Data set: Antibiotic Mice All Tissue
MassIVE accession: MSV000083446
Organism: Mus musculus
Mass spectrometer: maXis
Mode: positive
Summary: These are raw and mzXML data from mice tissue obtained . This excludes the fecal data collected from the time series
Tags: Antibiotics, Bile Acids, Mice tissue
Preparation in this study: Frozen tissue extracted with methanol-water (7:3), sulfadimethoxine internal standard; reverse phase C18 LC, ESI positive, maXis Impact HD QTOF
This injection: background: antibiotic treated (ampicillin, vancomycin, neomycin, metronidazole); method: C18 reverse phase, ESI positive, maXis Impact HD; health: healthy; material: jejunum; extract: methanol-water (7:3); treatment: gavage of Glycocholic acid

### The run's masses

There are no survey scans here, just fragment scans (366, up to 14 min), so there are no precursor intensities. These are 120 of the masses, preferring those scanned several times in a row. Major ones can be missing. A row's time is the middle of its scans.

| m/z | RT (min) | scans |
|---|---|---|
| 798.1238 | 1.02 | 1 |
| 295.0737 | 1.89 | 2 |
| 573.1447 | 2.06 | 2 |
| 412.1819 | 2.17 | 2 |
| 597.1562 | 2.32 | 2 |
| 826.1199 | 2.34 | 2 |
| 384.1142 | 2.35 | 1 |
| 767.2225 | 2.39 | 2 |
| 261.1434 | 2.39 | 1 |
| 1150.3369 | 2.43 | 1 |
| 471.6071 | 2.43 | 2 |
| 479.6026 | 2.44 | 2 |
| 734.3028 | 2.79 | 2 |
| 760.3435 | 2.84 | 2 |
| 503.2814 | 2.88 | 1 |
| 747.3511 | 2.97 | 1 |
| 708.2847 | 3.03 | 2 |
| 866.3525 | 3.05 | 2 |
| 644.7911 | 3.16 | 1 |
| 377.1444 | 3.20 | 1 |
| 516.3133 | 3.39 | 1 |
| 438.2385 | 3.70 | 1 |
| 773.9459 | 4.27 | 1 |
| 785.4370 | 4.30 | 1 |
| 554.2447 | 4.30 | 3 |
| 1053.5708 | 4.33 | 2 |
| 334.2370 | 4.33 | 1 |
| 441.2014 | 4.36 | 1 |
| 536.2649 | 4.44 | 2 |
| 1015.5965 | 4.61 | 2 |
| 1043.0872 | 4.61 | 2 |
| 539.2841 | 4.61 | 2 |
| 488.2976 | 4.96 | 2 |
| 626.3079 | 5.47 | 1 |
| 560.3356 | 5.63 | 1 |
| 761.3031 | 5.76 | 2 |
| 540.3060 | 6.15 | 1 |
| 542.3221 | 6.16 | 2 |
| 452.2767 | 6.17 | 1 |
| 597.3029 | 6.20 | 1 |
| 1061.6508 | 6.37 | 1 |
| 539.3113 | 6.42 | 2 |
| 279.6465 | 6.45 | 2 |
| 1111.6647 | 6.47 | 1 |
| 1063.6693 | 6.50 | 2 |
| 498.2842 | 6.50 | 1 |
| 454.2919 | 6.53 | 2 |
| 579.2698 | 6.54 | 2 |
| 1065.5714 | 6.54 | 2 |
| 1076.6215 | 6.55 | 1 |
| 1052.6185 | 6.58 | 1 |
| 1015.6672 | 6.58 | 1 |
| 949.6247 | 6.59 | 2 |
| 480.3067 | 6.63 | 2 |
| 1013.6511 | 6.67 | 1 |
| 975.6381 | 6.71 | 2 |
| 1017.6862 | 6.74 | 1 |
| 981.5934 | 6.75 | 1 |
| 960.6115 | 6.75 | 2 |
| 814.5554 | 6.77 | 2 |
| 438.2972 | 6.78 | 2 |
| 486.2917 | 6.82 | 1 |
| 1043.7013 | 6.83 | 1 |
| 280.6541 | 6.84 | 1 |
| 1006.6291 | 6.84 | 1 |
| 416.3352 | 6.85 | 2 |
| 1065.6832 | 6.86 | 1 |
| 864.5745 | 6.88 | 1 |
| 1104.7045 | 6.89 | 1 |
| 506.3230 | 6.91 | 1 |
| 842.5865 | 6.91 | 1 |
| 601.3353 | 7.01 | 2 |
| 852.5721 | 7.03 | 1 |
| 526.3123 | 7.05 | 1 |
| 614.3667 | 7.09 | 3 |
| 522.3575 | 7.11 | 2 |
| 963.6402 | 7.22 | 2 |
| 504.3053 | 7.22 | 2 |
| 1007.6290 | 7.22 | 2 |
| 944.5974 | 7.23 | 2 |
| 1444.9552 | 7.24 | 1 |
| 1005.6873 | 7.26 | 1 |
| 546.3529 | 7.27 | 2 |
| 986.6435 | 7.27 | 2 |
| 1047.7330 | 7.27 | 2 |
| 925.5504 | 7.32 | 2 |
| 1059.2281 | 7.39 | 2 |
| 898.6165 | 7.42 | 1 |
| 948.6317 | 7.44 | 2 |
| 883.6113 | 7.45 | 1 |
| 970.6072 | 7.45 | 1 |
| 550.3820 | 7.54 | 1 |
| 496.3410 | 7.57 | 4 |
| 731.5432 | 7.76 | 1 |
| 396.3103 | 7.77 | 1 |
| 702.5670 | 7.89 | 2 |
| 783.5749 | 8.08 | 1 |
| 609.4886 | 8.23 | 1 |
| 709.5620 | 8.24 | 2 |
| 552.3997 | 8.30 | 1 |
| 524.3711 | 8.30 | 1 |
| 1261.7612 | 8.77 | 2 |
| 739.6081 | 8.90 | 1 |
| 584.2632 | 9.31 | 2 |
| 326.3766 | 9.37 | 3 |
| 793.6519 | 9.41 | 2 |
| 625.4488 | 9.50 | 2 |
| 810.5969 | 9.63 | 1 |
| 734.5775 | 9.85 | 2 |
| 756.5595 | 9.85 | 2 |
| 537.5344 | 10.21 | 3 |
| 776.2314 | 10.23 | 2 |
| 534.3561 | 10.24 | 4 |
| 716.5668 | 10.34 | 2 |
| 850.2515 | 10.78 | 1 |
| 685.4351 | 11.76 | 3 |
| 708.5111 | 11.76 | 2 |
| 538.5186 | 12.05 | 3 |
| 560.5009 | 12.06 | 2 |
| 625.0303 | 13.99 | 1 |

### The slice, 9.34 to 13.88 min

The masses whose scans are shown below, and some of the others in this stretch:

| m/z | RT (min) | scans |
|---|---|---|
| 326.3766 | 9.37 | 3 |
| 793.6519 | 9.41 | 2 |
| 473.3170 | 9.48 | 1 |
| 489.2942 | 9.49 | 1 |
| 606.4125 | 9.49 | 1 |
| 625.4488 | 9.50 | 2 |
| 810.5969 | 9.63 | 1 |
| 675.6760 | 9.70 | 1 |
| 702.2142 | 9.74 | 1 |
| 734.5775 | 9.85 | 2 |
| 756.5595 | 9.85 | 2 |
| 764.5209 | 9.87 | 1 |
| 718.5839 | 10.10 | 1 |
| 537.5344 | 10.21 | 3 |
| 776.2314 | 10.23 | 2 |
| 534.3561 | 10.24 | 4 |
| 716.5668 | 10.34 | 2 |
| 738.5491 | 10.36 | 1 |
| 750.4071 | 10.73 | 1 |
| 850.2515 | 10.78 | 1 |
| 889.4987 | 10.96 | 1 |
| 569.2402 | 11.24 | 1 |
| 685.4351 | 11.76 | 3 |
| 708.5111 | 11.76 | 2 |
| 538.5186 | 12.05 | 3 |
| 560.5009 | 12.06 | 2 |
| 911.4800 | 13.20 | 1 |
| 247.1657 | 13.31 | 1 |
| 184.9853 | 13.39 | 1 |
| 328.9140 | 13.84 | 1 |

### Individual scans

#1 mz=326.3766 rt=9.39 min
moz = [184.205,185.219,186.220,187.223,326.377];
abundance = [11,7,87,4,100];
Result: Didecyl-dimethylammonium, CCCCCCCCCC[N+](C)(C)CCCCCCCCCC or a close isomer (C22H48N, [M]+). Class: Organonitrogen compounds.
Annotated peaks:
184.205 C12H26N+
186.220 C12H28N+
326.377 precursor
Possible structures for C22H48N [M]+ (probability):
Didecyl-dimethylammonium, CCCCCCCCCC[N+](C)(C)CCCCCCCCCC: 0.48
none of these: 0.52

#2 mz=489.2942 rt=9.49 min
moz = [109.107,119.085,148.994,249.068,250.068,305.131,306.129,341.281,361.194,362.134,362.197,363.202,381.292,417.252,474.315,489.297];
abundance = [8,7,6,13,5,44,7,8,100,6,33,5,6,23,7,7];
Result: Ion formula probably C23H47NaO7P+. This ion alone may not settle the call. Some main peaks are unassigned, so the spectrum may be mixed.

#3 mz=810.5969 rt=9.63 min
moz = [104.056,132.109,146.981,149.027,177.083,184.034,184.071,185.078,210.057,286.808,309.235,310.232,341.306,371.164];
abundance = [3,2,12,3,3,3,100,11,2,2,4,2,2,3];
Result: Ion formula C46H85NO8P+; adduct and structure open. A better scan would help confirm this.

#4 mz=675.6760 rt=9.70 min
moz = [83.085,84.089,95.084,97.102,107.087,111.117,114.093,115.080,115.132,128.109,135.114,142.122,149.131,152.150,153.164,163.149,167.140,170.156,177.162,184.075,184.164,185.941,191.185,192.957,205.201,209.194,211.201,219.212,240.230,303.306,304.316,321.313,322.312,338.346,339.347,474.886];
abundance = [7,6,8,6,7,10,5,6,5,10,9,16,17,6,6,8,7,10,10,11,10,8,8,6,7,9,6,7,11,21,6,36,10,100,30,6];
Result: Ion formula C44H87N2O2+; adduct and structure open.

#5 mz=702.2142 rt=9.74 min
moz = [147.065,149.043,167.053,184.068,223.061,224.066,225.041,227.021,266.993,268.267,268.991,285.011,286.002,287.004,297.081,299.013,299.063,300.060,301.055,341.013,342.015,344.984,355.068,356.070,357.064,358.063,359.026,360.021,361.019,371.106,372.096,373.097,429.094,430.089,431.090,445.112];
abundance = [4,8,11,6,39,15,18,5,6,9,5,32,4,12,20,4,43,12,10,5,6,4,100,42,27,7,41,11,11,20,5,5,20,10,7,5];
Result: Likely siloxane background ion.

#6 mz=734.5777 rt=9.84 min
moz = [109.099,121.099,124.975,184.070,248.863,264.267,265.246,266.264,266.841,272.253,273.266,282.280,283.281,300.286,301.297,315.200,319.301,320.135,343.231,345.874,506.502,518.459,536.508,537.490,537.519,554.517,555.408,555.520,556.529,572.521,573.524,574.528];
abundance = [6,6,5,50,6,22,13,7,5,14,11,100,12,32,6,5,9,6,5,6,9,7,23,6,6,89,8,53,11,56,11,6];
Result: C40H80NO10+ fits the precursor's mass; [M+H]+ of C40H79NO10. Structure not assigned.
Annotated peaks:
264.267 C18H34N+
282.280 C18H36NO+
319.301 C22H39O+
320.135 C13H22NO8+
537.519 C35H69O3+
554.517 C34H68NO4+
555.408 C28H59O10+
556.529 C34H70NO4+
572.521 C34H70NO5+

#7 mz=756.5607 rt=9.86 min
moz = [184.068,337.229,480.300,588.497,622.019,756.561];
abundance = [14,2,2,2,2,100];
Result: Elutes with scan 6, and together they fit one molecule, C40H79NO10, as [M+H]+ there and [M+Na]+ here. So this ion is probably C40H79NNaO10+.

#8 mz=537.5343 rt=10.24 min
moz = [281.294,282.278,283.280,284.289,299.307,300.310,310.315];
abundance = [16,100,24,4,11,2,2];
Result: Tentatively N-[2-(hexadecanoylamino)ethyl]hexadecanamide, CCCCCCCCCCCCCCCC(=O)NCCNC(=O)CCCCCCCCCCCCCCC or a related isomer (C34H68N2O2, [M+H]+). Class: Fatty Acyls.
Annotated peaks:
281.294 C18H37N2+
282.278 C18H36NO+
299.307 C18H39N2O+

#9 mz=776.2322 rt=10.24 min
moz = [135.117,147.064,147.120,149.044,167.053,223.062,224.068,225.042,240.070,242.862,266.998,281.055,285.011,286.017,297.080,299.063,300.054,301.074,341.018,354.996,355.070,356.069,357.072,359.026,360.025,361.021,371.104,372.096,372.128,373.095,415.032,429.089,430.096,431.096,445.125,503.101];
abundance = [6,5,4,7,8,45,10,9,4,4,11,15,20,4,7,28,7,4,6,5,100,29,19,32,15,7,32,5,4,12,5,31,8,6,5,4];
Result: Likely siloxane background ion.

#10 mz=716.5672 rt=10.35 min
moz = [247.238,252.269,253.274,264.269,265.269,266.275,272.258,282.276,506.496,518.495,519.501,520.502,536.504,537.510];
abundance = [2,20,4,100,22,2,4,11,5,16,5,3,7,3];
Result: Probably HexCer 34:1;O3, C40H77NO9, as [M+H]+.
Annotated peaks:
252.269 C17H34N+
264.269 C18H34N+
272.258 C16H34NO2+
506.496 C33H64NO2+
518.495 C34H64NO2+
536.504 C34H66NO3+

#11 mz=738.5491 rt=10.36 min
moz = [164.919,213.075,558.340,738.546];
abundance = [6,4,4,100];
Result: Elutes with scan 10, and together they fit one molecule, C40H77NO9, as [M+H]+ there and [M+Na]+ here. The ion is then C40H77NNaO9+.

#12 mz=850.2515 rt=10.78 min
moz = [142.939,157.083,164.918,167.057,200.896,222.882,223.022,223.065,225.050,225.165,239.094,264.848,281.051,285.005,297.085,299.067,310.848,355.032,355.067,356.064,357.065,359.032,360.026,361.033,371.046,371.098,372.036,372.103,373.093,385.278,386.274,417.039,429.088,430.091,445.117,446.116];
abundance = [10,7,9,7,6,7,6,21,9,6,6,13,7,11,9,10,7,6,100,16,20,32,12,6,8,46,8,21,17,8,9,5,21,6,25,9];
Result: Likely siloxane background ion. A better scan would help confirm this.

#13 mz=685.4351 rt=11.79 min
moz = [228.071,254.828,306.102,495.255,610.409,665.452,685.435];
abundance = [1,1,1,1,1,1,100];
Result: Ion formula probably C42H63NaO4P+. This ion alone may not settle the call.

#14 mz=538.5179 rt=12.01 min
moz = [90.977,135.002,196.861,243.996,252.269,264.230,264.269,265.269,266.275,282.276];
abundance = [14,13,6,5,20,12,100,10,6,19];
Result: ceramide; Cer 18:1;O2/16:0; C34H67NO3; [M+H]+.
Annotated peaks:
252.269 C17H34N+
264.230 C17H30NO+
264.269 C18H34N+

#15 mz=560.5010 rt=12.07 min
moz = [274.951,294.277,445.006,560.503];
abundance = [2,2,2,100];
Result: Comes out with scan 14, and the two masses fit one molecule, C34H67NO3, as [M+H]+ there and [M+Na]+ here. That would make the ion C34H67NNaO3+.

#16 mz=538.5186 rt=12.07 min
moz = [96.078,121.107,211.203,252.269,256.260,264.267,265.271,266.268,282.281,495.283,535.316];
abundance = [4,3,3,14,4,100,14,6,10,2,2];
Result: Lipid: Cer 18:1;O2/16:0 (C34H67NO3, [M+H]+).
Annotated peaks:
252.269 C17H34N+
264.267 C18H34N+
282.281 C18H36NO+

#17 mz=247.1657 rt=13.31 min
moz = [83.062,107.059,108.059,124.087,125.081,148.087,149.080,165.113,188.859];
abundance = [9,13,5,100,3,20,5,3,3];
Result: Ion formula probably C12H19N6+.
Annotated peaks:
83.062 C4H7N2+
107.059 C6H7N2+
124.087 C6H10N3+
148.087 C8H10N3+ (C4H9N3 lost)

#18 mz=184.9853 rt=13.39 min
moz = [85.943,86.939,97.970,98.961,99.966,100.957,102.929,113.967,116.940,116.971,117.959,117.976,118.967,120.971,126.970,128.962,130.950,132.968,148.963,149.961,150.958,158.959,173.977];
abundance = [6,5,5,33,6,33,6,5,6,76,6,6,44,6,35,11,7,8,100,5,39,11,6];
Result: Likely inorganic or metal-containing ion.

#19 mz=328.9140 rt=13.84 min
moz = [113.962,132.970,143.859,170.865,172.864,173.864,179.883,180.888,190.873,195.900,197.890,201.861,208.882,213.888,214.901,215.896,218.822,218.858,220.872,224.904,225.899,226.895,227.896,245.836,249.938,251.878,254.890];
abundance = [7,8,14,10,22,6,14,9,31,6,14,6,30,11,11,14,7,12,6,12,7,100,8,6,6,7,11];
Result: Likely inorganic or metal-containing ion.

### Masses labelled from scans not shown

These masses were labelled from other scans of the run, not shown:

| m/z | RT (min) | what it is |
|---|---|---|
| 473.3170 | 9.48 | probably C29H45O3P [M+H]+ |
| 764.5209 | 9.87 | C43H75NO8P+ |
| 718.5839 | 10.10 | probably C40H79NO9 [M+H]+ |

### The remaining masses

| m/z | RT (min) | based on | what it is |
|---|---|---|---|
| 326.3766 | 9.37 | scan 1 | Didecyl-dimethylammonium or an isomer, C22H48N [M]+, usually a lab contaminant |
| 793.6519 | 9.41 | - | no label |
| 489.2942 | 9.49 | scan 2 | tentatively C23H47NaO7P+ (the spectrum may be mixed) |
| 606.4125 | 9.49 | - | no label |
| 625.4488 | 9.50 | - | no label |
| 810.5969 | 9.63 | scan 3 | probably C46H85NO8P+ |
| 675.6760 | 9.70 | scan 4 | probably C44H87N2O2+ |
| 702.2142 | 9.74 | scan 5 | probably a siloxane background ion |
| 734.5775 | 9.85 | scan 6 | probably C40H79NO10 [M+H]+ |
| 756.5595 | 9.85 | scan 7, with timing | probably [M+Na]+ of the molecule that gives 734.5775 (C40H79NO10) |
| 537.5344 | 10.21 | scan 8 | tentatively N-[2-(hexadecanoylamino)ethyl]hexadecanamide or an isomer, C34H68N2O2 [M+H]+, usually a lab contaminant |
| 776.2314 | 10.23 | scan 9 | probably a siloxane background ion |
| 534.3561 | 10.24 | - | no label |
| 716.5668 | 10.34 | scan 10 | likely HexCer 34:1;O3, C40H77NO9 [M+H]+ |
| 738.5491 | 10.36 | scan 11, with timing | probably [M+Na]+ of the molecule that gives 716.5668 (likely HexCer 34:1;O3) |
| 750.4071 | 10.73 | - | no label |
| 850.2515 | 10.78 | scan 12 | probably a siloxane background ion |
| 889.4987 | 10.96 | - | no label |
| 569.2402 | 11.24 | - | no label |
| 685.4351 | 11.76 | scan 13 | tentatively C42H63NaO4P+ |
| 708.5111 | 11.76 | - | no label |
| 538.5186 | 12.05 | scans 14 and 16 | Cer 18:1;O2/16:0, C34H67NO3 [M+H]+ |
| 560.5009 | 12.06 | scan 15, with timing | probably [M+Na]+ of the molecule that gives 538.5186 (Cer 18:1;O2/16:0) |
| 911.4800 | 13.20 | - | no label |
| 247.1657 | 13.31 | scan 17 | tentatively C12H19N6+ |
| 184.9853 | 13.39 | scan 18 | probably an inorganic or metal-containing ion |
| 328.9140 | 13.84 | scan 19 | probably an inorganic or metal-containing ion |

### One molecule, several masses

- At 9.85 min, 2 masses probably come from one molecule, C40H79NO10: 734.5775 [M+H]+ and 756.5595 [M+Na]+.
- At 10.34 min, 2 masses probably come from one molecule, likely HexCer 34:1;O3 (C40H77NO9): 716.5668 [M+H]+ and 738.5491 [M+Na]+.
- At 12.05 min, 2 masses probably come from one molecule, Cer 18:1;O2/16:0 (C34H67NO3): 538.5186 [M+H]+ and 560.5009 [M+Na]+.